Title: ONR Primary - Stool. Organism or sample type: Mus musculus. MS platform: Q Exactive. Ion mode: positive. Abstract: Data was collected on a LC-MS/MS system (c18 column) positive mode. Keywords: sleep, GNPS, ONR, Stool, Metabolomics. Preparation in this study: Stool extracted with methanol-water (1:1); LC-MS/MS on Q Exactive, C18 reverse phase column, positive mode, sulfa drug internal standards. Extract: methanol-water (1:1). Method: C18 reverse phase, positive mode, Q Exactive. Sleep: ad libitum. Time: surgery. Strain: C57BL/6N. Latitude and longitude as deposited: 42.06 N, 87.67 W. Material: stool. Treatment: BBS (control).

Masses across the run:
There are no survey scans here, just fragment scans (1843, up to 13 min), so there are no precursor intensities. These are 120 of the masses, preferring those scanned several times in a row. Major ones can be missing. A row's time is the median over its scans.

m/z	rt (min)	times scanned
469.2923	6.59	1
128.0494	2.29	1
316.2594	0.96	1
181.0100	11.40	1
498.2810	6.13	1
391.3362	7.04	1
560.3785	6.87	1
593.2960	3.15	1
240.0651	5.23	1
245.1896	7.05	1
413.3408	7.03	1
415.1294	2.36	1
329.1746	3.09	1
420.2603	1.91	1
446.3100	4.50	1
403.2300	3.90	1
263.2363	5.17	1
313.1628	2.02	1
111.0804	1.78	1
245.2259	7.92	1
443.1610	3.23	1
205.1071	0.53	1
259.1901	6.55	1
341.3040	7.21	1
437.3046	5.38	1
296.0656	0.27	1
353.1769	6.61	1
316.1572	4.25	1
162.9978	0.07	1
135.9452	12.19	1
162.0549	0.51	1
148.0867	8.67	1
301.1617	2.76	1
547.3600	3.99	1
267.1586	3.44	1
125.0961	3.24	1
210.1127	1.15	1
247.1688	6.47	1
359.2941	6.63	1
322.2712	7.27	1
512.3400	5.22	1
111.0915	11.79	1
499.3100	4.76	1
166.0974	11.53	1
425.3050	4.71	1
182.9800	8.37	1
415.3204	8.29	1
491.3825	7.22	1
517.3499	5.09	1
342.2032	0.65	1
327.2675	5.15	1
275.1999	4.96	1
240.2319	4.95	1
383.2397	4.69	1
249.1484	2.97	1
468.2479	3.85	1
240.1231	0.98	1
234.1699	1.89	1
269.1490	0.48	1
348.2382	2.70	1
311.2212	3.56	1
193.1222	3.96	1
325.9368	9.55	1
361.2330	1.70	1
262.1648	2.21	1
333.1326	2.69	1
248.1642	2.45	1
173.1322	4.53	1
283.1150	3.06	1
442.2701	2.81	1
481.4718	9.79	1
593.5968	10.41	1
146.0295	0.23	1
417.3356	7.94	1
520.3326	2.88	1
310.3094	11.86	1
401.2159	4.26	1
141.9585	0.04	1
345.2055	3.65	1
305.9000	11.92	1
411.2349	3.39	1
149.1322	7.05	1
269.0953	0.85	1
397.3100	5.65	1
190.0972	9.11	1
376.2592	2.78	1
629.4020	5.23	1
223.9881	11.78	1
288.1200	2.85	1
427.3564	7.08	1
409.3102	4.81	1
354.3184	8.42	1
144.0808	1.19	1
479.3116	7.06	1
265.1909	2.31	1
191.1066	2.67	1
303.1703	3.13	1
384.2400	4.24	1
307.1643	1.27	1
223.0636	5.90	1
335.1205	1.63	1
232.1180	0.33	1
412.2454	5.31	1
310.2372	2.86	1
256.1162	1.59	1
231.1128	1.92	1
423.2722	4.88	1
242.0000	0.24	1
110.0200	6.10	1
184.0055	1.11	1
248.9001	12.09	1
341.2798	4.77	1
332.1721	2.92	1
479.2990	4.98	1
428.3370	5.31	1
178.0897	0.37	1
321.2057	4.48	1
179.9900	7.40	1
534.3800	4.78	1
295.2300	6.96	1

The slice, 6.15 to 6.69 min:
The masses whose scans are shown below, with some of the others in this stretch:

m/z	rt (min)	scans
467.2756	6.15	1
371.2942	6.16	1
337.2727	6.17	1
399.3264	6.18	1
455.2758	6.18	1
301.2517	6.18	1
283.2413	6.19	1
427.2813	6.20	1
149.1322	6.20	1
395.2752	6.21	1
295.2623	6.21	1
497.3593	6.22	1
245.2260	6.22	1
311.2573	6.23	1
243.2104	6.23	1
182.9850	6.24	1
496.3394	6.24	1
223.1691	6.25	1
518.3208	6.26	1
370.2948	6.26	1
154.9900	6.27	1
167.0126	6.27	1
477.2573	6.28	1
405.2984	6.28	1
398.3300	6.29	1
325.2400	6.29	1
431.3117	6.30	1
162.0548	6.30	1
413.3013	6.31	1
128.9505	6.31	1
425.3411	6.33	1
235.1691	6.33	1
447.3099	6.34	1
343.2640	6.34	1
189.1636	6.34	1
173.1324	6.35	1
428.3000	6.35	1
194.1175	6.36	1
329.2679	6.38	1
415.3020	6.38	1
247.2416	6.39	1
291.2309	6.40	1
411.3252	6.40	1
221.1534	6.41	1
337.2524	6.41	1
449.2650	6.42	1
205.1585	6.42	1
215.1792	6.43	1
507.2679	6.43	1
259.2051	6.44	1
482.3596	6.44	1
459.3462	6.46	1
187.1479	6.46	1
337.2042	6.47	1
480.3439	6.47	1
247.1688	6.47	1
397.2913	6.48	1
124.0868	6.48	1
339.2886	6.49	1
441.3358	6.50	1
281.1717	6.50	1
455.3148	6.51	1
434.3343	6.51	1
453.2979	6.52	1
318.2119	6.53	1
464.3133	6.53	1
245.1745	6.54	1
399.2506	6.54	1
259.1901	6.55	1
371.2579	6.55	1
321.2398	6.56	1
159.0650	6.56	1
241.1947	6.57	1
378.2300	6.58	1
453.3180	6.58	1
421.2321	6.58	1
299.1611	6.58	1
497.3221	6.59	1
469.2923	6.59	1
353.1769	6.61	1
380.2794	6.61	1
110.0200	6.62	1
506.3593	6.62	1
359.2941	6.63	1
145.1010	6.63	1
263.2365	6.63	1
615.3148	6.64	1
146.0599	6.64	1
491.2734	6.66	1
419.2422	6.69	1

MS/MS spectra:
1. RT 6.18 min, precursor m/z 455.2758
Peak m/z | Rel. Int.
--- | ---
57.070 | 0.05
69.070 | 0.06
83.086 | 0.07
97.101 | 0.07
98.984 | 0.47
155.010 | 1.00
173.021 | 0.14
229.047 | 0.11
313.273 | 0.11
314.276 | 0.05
A weak lead: LPG O-15:1, C21H43O8P, [M+H]+.
Peak assignments:
57.070 C4H9+
69.070 C5H9+
83.086 C6H11+
97.101 C7H13+
98.984 H4O4P+
155.010 C3H8O5P+
173.021 C3H10O6P+
229.047 C6H14O7P+
313.273 C19H37O3+ (loss of C2H7O5P)

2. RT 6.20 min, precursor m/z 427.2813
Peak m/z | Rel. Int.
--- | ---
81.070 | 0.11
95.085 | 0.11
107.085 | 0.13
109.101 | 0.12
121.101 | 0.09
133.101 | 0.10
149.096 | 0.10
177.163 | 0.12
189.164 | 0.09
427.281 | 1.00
Small ions: 149.096 C10H13O+, 133.101 C10H13+, 121.101 C9H13+, 109.101 C8H13+, 107.085 C8H11+, 95.085 C7H11+, 81.070 C6H9+. Tentative formulas, best first: C20H44O7P+ 0.15; C25H40NaO4+ 0.10; C22H39N2O6+ 0.08. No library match.

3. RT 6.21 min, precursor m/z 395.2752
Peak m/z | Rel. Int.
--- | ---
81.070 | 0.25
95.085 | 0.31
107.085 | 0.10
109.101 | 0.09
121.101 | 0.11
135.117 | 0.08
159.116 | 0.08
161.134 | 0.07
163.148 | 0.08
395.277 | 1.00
Small ions: 163.148 C12H19+, 159.116 C12H15+, 135.117 C10H15+, 121.101 C9H13+, 109.101 C8H13+, 107.085 C8H11+, 95.085 C7H11+, 81.070 C6H9+. Tentative formulas, best first: C18H39N2O7+ 0.17. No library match.

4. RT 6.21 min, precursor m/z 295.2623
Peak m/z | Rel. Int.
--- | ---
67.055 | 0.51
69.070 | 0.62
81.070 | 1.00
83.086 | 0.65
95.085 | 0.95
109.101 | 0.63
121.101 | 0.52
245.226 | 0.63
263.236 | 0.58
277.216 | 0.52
A weak lead: FA 18:1;O methyl ester, C19H36O3, [M+H-H2O]+.
Peak assignments:
67.055 C5H7+
69.070 C5H9+
81.070 C6H9+
83.086 C6H11+
95.085 C7H11+
109.101 C8H13+ (loss of C11H22O2)
121.101 C9H13+ (loss of C10H22O2)
245.226 C18H29+
263.236 C18H31O+ (loss of CH4O)

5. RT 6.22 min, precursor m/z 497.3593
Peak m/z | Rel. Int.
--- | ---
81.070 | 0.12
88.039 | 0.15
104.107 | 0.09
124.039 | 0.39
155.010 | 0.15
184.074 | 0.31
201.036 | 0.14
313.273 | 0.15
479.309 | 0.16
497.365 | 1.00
Small ions: 124.039 C6H6NO2+, 104.107 C5H14NO+, 88.039 C3H6NO2+, 81.070 C6H9+. Commonly read as 104.107 (choline), though other structures fit. Formula: undetermined. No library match.

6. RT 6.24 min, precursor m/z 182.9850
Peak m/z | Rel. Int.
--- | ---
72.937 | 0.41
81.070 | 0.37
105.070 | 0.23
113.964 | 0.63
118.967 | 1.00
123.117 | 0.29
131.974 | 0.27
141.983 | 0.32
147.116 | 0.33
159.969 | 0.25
Reads as inorganic or metal-containing ion. This scan alone may not settle the call.

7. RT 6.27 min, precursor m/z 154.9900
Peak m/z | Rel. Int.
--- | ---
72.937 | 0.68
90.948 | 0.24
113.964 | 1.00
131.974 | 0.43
Reads as inorganic or metal-containing ion.

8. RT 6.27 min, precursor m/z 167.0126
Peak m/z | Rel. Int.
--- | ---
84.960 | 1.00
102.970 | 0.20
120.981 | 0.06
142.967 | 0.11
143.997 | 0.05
Reads as inorganic or metal-containing ion.

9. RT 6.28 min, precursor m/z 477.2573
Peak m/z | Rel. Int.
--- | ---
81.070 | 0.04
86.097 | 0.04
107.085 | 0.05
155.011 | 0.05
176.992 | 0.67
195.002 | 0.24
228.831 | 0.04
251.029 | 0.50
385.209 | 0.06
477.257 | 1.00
A weak lead: LPG O-15:1, C21H43O8P, [M+Na]+.
Peak assignments:
81.070 C6H9+
107.085 C8H11+
176.992 C3H7NaO5P+
195.002 C3H9NaO6P+
251.029 C6H13NaO7P+
477.257 C21H43NaO8P+ (precursor)

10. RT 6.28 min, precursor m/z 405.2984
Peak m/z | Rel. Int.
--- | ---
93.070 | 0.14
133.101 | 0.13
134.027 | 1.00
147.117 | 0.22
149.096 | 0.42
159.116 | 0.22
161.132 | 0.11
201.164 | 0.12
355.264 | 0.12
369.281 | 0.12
Best ion formula, uncertain: C25H41O4+. This scan alone may not settle the call.
Peak assignments:
93.070 C7H9+
133.101 C10H13+
147.117 C11H15+
149.096 C10H13O+
159.116 C12H15+
161.132 C12H17+
201.164 C15H21+
355.264 C24H35O2+

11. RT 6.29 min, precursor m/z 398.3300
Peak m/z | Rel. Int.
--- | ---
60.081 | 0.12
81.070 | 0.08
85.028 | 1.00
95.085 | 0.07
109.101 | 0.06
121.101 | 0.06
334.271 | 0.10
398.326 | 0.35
Small ions: 121.101 C9H13+, 109.101 C8H13+, 95.085 C7H11+, 85.028 C4H5O2+, 81.070 C6H9+, 60.081 C3H10N+. Commonly read as 85.028 (the acylcarnitine marker), though other structures fit. Formula: undetermined. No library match.

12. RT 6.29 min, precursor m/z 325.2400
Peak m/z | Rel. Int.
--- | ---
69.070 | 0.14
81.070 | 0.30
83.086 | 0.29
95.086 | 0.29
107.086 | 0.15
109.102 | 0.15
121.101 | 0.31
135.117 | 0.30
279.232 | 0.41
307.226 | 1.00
Small ions: 135.117 C10H15+, 121.101 C9H13+, 109.102 C8H13+, 107.086 C8H11+, 95.086 C7H11+, 83.086 C6H11+, 81.070 C6H9+, 69.070 C5H9+. Formula: undetermined. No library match.

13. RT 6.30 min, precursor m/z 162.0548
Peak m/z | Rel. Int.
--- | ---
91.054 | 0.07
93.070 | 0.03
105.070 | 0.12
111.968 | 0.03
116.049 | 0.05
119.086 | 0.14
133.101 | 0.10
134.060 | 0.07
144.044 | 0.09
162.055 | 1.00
Ion C9H8NO2+, likely [M+H]+ of C9H7NO2; structure open.

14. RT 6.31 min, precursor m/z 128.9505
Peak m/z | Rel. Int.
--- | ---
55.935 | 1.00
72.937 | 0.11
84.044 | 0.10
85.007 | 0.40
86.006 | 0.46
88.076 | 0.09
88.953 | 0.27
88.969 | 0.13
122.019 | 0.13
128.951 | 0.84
Reads as inorganic or metal-containing ion.

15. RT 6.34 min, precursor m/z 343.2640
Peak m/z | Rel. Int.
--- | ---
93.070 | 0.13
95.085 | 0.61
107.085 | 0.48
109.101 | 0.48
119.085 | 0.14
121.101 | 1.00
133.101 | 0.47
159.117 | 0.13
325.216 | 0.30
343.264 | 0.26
Best ion formula, uncertain: C23H35O2+.
Ranked candidates for C23H34O2 [M+H]+:
C=C1C=C2C(C)CC3C(CCC4(C)C3CCC4(O)C(C)=O)C2(C)CC1 0.07
C=C1C(=CC=C2CCCC3(C)C2CCC3C(C)C=O)CC(O)CC1C 0.06
C=CC1=CCC2C3CCC4CC(OC(C)=O)CCC4(C)C3CCC12C 0.04
something else 0.83
Peak assignments:
93.070 C7H9+
95.085 C7H11+
107.085 C8H11+
109.101 C8H13+
119.085 C9H11+
121.101 C9H13+
133.101 C10H13+
159.117 C12H15+ (loss of C11H20O2)
343.264 C23H35O2+ (precursor)

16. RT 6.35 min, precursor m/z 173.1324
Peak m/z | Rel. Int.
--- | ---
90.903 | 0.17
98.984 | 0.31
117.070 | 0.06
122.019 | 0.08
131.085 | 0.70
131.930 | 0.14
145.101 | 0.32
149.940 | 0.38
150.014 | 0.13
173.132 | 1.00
Composition C13H17+; not identified further.

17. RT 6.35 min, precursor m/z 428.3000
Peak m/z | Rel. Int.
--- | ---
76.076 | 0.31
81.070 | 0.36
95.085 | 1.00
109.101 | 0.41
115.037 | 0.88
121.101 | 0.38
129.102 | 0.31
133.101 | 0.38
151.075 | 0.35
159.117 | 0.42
Best ion formula, uncertain: C23H42NO6+.
Peak assignments:
76.076 C3H10NO+
81.070 C6H9+
95.085 C7H11+
109.101 C8H13+
121.101 C9H13+
133.101 C10H13+
151.075 C9H11O2+
159.117 C12H15+

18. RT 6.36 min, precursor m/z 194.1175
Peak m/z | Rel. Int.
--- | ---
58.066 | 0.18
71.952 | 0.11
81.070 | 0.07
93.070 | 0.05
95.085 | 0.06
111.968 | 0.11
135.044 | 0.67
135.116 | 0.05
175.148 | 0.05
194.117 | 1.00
Ion C11H16NO2+, likely [M]+ of C11H16NO2; structure open.
Ranked candidates for C11H16NO2 [M]+:
(4-carboxyphenyl)methyl-trimethylazanium, C[N+](C)(C)Cc1ccc(C(=O)O)cc1 0.48
(3-carboxyphenyl)methyl-trimethylazanium, C[N+](C)(C)Cc1cccc(C(=O)O)c1 0.03
something else 0.49
Peak assignments:
58.066 C3H8N+ (loss of C8H8O2)
81.070 C6H9+ (loss of C5H7NO2)
93.070 C7H9+ (loss of C4H7NO2)
95.085 C7H11+ (loss of C4H5NO2)
135.044 C8H7O2+ (loss of C3H9N)
135.116 C10H15+ (loss of CHNO2)
194.117 C11H16NO2+ (precursor)

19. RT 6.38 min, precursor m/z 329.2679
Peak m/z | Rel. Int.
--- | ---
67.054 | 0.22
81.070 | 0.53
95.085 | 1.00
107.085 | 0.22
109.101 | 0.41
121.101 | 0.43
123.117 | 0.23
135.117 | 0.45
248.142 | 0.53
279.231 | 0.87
Ion C19H37O4+, likely [M+H]+ of C19H36O4; structure open.
Peak assignments:
67.054 C5H7+
81.070 C6H9+
95.085 C7H11+
107.085 C8H11+
109.101 C8H13+
121.101 C9H13+
123.117 C9H15+
135.117 C10H15+
279.231 C18H31O2+

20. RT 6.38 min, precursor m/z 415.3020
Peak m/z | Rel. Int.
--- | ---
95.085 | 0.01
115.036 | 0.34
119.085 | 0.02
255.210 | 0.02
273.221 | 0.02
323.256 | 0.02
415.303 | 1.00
Formula: undetermined. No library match.

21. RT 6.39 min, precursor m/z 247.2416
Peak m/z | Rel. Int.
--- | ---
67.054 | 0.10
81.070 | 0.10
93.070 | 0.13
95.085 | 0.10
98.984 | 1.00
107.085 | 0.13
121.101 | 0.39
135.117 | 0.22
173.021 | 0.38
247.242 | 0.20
Composition C18H31+; not identified further. Some main peaks are unassigned, so the spectrum may be mixed.

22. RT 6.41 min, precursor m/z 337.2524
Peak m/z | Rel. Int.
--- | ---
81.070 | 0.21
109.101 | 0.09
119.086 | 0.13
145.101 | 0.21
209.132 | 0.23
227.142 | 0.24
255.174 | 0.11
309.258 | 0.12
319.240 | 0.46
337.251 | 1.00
Composition C24H33O+; not identified further. May be an in-source fragment.
Peak assignments:
81.070 C6H9+
109.101 C8H13+
119.086 C9H11+
145.101 C11H13+ (loss of C13H20O)
209.132 C16H17+ (loss of C8H16O)
227.142 C16H19O+ (loss of C8H14)
255.174 C18H23O+ (loss of C6H10)
309.258 C23H33+ (loss of CO)
337.251 C24H33O+ (precursor)

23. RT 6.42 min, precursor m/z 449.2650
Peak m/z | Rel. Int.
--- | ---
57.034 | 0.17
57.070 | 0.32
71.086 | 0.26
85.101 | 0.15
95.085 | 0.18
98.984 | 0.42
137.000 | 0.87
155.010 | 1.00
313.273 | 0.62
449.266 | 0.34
Best ion formula, uncertain: C22H42O7P+. This ion alone may not settle the call.
Peak assignments:
57.034 C3H5O+
57.070 C4H9+
71.086 C5H11+
85.101 C6H13+
95.085 C7H11+
98.984 H4O4P+
137.000 C3H6O4P+
155.010 C3H8O5P+
313.273 C19H37O3+ (loss of C3H5O4P)
449.266 C22H42O7P+ (precursor)

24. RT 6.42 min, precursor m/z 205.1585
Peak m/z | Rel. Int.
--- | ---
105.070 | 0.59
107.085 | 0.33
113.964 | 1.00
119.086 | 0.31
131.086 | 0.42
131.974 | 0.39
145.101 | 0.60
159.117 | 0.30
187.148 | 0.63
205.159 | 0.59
Composition C14H21O+; not identified further.
Peak assignments:
105.070 C8H9+ (loss of C6H12O)
107.085 C8H11+ (loss of C6H10O)
119.086 C9H11+ (loss of C5H10O)
131.086 C10H11+ (loss of C4H10O)
145.101 C11H13+ (loss of C3H8O)
159.117 C12H15+ (loss of C2H6O)
187.148 C14H19+ (loss of H2O)
205.159 C14H21O+ (precursor)

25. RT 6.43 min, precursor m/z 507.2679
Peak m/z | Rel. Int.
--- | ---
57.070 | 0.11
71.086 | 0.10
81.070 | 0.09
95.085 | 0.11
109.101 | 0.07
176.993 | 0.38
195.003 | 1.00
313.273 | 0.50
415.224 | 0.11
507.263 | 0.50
Tentative formulas, best first: C22H45NaO9P+ 0.71. The first would be C22H45O9P as [M+Na]+. Under C22H45NaO9P+: peaks explained: 313.273 C19H37O3+, 195.003 C3H9NaO6P+, 176.993 C3H7NaO5P+, 109.101 C8H13+, 95.085 C7H11+, 81.070 C6H9+, 71.086 C5H11+, 57.070 C4H9+. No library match.

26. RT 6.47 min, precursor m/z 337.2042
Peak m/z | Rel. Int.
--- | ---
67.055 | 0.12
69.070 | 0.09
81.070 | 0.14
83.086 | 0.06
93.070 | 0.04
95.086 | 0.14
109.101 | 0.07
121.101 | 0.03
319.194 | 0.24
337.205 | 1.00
Precursor loses H2O to 319.194. Small ions: 121.101 C9H13+, 109.101 C8H13+, 95.086 C7H11+, 93.070 C7H9+, 83.086 C6H11+, 81.070 C6H9+, 69.070 C5H9+, 67.055 C5H7+. Tentative formulas, best first: C16H33O5S+ 0.27. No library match.

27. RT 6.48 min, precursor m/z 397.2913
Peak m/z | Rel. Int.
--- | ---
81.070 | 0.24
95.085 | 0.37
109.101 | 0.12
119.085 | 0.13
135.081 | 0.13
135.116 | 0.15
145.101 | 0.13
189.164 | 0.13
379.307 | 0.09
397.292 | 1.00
Small ions: 145.101 C11H13+, 135.116 C10H15+, 135.081 C9H11O+, 119.085 C9H11+, 109.101 C8H13+, 95.085 C7H11+, 81.070 C6H9+. Formula: undetermined. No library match.

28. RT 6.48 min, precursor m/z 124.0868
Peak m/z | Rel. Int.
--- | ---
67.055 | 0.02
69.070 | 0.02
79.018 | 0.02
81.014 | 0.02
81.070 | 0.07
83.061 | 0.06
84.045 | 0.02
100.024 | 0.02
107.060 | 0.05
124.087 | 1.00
Composition C6H10N3+; not identified further.

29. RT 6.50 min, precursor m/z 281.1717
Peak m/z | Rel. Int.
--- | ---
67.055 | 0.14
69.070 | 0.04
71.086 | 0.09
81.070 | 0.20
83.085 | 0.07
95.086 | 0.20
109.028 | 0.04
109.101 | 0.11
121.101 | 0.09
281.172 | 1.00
Ion C14H26NaO4+, likely [M+Na]+ of C14H26O4; structure open. This scan alone may not settle the call.
Ranked candidates for C14H26O4 [M+Na]+:
Tetradecanedioic acid, O=C(O)CCCCCCCCCCCCC(=O)O 0.14
something else 0.86
Peak assignments:
67.055 C5H7+
69.070 C5H9+
71.086 C5H11+
81.070 C6H9+
83.085 C6H11+ (loss of C8H15NaO4)
95.086 C7H11+ (loss of C7H15NaO4)
109.028 C6H5O2+
109.101 C8H13+ (loss of C6H13NaO4)
121.101 C9H13+
281.172 C14H26NaO4+ (precursor)

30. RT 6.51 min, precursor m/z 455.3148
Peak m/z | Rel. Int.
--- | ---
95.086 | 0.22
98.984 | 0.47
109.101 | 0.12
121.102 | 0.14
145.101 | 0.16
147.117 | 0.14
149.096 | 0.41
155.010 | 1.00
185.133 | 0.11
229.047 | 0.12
Best ion formula, uncertain: C29H43O4+. Some main peaks are unassigned, so the spectrum may be mixed.

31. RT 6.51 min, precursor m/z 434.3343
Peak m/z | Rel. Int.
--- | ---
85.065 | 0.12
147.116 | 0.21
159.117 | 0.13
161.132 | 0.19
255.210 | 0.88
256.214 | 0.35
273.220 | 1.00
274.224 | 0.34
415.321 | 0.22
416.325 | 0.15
Precursor loses H2O to 416.325. Small ions: 161.132 C12H17+, 159.117 C12H15+, 147.116 C11H15+, 85.065 C5H9O+. Formula: undetermined. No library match.

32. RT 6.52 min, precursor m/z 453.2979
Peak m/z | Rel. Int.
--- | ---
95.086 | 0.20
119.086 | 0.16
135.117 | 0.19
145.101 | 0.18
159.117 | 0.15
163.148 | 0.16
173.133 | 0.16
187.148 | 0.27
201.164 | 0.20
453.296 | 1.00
Small ions: 173.133 C13H17+, 163.148 C12H19+, 159.117 C12H15+, 145.101 C11H13+, 135.117 C10H15+, 119.086 C9H11+, 95.086 C7H11+. Tentative formulas, best first: C29H41O4+ 0.36. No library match.

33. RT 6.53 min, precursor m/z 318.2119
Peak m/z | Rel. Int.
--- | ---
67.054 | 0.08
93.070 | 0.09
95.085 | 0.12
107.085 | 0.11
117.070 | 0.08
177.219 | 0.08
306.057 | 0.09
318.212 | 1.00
[2M+NH4]+ of C6H14O4; best candidate, uncertain: Triethylene glycol, OCCOCCOCCO. This ion alone may not settle the call.
Peak assignments:
67.054 C5H7+
93.070 C7H9+
95.085 C7H11+
107.085 C8H11+
117.070 C9H9+
318.212 C12H32NO8+ (precursor)

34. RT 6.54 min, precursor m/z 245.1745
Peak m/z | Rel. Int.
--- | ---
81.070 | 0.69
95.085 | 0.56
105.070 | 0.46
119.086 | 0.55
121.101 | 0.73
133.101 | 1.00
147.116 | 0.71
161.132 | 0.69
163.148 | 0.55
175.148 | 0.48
Ion C13H25O4+, likely [M+H]+ of C13H24O4; structure open.
Peak assignments:
81.070 C6H9+ (loss of C7H16O4)
95.085 C7H11+ (loss of C6H14O4)
105.070 C8H9+
119.086 C9H11+
121.101 C9H13+
133.101 C10H13+
147.116 C11H15+
161.132 C12H17+
163.148 C12H19+

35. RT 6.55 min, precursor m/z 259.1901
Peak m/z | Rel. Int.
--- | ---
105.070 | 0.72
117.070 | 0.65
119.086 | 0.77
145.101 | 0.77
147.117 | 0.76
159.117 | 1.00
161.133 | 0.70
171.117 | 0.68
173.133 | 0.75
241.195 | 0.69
Elutes with scan 29, and together they fit one molecule, C14H26O4, as [M+Na]+ there and [M+H]+ here. That would make the ion C14H27O4+.
Peak assignments:
105.070 C8H9+
117.070 C9H9+
119.086 C9H11+
145.101 C11H13+
147.117 C11H15+
159.117 C12H15+
161.133 C12H17+
171.117 C13H15+
173.133 C13H17+

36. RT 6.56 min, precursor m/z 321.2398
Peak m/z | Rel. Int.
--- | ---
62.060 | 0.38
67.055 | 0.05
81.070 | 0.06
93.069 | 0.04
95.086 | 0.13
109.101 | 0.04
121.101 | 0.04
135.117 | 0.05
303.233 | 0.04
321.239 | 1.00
Best ion formula, uncertain: C18H34NaO3+. This ion alone may not settle the call.

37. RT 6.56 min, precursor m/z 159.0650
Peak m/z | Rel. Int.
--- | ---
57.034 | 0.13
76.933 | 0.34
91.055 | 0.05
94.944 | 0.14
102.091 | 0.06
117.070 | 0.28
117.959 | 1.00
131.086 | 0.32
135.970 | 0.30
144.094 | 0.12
Reads as inorganic or metal-containing ion. This scan alone may not settle the call.

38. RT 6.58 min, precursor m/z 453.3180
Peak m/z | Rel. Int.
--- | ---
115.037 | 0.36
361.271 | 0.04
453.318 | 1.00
Ion C24H46NaO6+, likely [M+Na]+ of C24H46O6; structure open.
Peak assignments:
115.037 C3H8NaO3+
361.271 C21H38NaO3+ (loss of C3H8O3)
453.318 C24H46NaO6+ (precursor)

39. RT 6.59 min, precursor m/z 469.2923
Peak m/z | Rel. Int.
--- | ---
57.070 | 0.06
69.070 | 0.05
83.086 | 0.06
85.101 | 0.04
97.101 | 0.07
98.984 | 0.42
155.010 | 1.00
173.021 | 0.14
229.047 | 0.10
Appears at about the same time as scan 38, and together they fit one molecule, C24H46O6, as [M+Na]+ there and [M+K]+ here. Without that clue: [M+H]+ of LPG O-16:1, C22H45O8P.
Peak assignments:
57.070 C4H9+
69.070 C5H9+
83.086 C6H11+
85.101 C6H13+
97.101 C7H13+
98.984 H4O4P+
155.010 C3H8O5P+
173.021 C3H10O6P+
229.047 C6H14O7P+

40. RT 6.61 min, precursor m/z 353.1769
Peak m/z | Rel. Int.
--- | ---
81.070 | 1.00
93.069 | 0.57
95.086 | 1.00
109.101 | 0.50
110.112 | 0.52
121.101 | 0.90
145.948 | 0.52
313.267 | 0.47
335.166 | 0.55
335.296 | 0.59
Best ion formula, uncertain: C20H22FN4O+. This scan alone may not settle the call.
Peak assignments:
81.070 C6H9+
93.069 C7H9+
95.086 C7H11+
109.101 C8H13+
121.101 C9H13+
335.166 C20H20FN4+ (loss of H2O)

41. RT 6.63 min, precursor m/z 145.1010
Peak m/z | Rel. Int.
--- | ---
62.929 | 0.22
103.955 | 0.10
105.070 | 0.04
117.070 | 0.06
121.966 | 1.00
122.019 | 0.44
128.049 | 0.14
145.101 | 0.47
Best ion formula, uncertain: C11H13+. May be an in-source fragment. Some main peaks are unassigned, so the spectrum may be mixed.

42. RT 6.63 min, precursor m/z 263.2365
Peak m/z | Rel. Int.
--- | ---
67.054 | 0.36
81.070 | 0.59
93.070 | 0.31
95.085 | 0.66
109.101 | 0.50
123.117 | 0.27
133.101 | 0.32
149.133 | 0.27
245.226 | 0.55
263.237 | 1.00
Composition C18H31O+; not identified further. Likely class: Fatty Acyls.
Peak assignments:
67.054 C5H7+ (loss of C13H24O)
81.070 C6H9+ (loss of C12H22O)
93.070 C7H9+ (loss of C11H22O)
95.085 C7H11+ (loss of C11H20O)
109.101 C8H13+ (loss of C10H18O)
123.117 C9H15+ (loss of C9H16O)
133.101 C10H13+ (loss of C8H18O)
149.133 C11H17+ (loss of C7H14O)
245.226 C18H29+ (loss of H2O)
263.237 C18H31O+ (precursor)

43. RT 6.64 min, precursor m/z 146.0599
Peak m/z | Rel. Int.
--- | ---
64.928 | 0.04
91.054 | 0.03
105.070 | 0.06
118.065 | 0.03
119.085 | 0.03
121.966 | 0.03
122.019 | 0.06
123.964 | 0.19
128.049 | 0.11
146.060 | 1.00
Composition C9H8NO+; not identified further.

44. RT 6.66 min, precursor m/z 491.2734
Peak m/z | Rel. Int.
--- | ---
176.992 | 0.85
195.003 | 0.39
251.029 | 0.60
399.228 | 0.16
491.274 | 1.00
Elutes with scan 39, and the two masses fit one molecule, C22H45O8P, as [M+H]+ there and [M+Na]+ here. Likely the lipid LPG O-16:1 (C22H45O8P, [M+Na]+).
Peak assignments:
176.992 C3H7NaO5P+
195.003 C3H9NaO6P+
251.029 C6H13NaO7P+
491.274 C22H45NaO8P+ (precursor)

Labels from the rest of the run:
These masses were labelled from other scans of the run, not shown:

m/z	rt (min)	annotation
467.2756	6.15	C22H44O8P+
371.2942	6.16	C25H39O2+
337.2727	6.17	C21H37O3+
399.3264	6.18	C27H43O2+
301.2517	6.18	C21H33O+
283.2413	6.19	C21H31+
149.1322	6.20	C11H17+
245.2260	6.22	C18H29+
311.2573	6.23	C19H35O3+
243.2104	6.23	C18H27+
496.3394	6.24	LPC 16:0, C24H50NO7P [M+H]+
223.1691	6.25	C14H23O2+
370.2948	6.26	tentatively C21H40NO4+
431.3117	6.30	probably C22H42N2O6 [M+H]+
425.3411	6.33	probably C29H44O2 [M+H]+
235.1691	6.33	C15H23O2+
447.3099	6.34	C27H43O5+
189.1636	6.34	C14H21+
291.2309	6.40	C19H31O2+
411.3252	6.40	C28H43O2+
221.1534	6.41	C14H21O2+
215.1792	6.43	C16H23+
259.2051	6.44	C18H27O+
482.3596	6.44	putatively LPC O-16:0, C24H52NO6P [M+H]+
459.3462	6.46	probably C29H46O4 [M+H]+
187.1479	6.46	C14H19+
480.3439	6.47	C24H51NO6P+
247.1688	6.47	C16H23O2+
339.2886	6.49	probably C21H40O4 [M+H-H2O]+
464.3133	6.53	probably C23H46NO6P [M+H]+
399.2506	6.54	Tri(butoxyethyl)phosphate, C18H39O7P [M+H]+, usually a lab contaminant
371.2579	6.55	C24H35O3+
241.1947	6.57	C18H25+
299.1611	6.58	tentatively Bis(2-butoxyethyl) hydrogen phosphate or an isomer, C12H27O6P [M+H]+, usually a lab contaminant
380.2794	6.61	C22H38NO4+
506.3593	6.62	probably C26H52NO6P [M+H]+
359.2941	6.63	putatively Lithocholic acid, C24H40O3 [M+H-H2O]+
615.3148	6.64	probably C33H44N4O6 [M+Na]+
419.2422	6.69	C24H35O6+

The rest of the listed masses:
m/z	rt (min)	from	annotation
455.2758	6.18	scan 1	tentatively LPG O-15:1, C21H43O8P [M+H]+
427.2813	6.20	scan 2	no label
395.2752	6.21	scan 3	no label
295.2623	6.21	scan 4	tentatively FA 18:1;O methyl ester, C19H36O3 [M+H-H2O]+
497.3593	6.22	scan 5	no label
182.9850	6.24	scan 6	probably an inorganic or metal-containing ion
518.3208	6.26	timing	probably [M+Na]+ of the molecule that gives 496.3394 (LPC 16:0)
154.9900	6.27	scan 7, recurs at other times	probably an inorganic or metal-containing ion (perhaps background, or a peak's tail)
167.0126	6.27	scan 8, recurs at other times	probably an inorganic or metal-containing ion (perhaps background, or a peak's tail)
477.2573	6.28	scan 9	tentatively LPG O-15:1, C21H43O8P [M+Na]+
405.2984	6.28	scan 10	tentatively C25H41O4+
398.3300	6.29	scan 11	no label
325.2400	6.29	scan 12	no label
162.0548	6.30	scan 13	probably C9H7NO2 [M+H]+
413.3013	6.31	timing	probably [M+H-H2O]+ of the molecule that gives 431.3117 (C22H42N2O6)
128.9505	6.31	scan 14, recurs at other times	probably an inorganic or metal-containing ion (perhaps background, or a peak's tail)
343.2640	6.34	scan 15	tentatively C23H35O2+
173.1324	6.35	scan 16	probably C13H17+
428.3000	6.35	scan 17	tentatively C23H42NO6+
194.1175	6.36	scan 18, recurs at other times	probably C11H16NO2 [M]+ (perhaps background, or a peak's tail)
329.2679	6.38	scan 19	probably C19H36O4 [M+H]+
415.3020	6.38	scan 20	no label
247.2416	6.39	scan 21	probably C18H31+ (the spectrum may be mixed)
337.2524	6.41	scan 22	C24H33O+
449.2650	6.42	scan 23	tentatively C22H42O7P+
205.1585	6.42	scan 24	C14H21O+
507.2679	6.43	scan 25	no label
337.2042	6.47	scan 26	no label
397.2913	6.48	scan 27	no label
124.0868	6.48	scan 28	probably C6H10N3+
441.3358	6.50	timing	probably [M+H-H2O]+ of the molecule that gives 459.3462 (C29H46O4)
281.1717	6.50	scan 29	probably C14H26O4 [M+Na]+
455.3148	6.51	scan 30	tentatively C29H43O4+ (the spectrum may be mixed)
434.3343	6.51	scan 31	no label
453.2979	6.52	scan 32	no label
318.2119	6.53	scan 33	tentatively Triethylene glycol, C6H14O4 [2M+NH4]+, usually a lab contaminant
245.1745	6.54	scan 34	probably C13H24O4 [M+H]+
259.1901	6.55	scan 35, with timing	probably [M+H]+ of the molecule that gives 281.1717 (C14H26O4)
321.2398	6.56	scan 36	tentatively C18H34NaO3+
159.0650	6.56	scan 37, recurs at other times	probably an inorganic or metal-containing ion (perhaps background, or a peak's tail)
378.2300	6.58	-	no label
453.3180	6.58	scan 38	probably C24H46O6 [M+Na]+
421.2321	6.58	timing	probably [M+Na]+ of the molecule that gives 399.2506 (Tri(butoxyethyl)phosphate), usually a lab contaminant
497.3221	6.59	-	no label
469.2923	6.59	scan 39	LPG O-16:1, C22H45O8P [M+H]+
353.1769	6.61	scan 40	tentatively C20H22FN4O+
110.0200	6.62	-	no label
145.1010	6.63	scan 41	tentatively C11H13+ (the spectrum may be mixed)
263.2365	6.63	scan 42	C18H31O+
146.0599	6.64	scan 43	probably C9H8NO+
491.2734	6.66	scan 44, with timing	probably [M+Na]+ of the molecule that gives 469.2923 (LPG O-16:1)

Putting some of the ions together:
- At 6.24 min, 2 masses probably come from one molecule, LPC 16:0 (C24H50NO7P): 496.3394 [M+H]+ and 518.3208 [M+Na]+.
- At 6.30 min, 2 masses probably come from one molecule, C22H42N2O6: 431.3117 [M+H]+ and 413.3013 [M+H-H2O]+.
- At 6.46 min, 2 masses probably come from one molecule, C29H46O4: 459.3462 [M+H]+ and 441.3358 [M+H-H2O]+.
- At 6.50 min, 2 masses probably come from one molecule, C14H26O4: 281.1717 [M+Na]+ and 259.1901 [M+H]+.
- At 6.54 min, 2 masses probably come from one molecule, Tri(butoxyethyl)phosphate (C18H39O7P), usually a lab contaminant: 399.2506 [M+H]+ and 421.2321 [M+Na]+.
- At 6.59 min, 2 masses probably come from one molecule, LPG O-16:1 (C22H45O8P): 469.2923 [M+H]+ and 491.2734 [M+Na]+.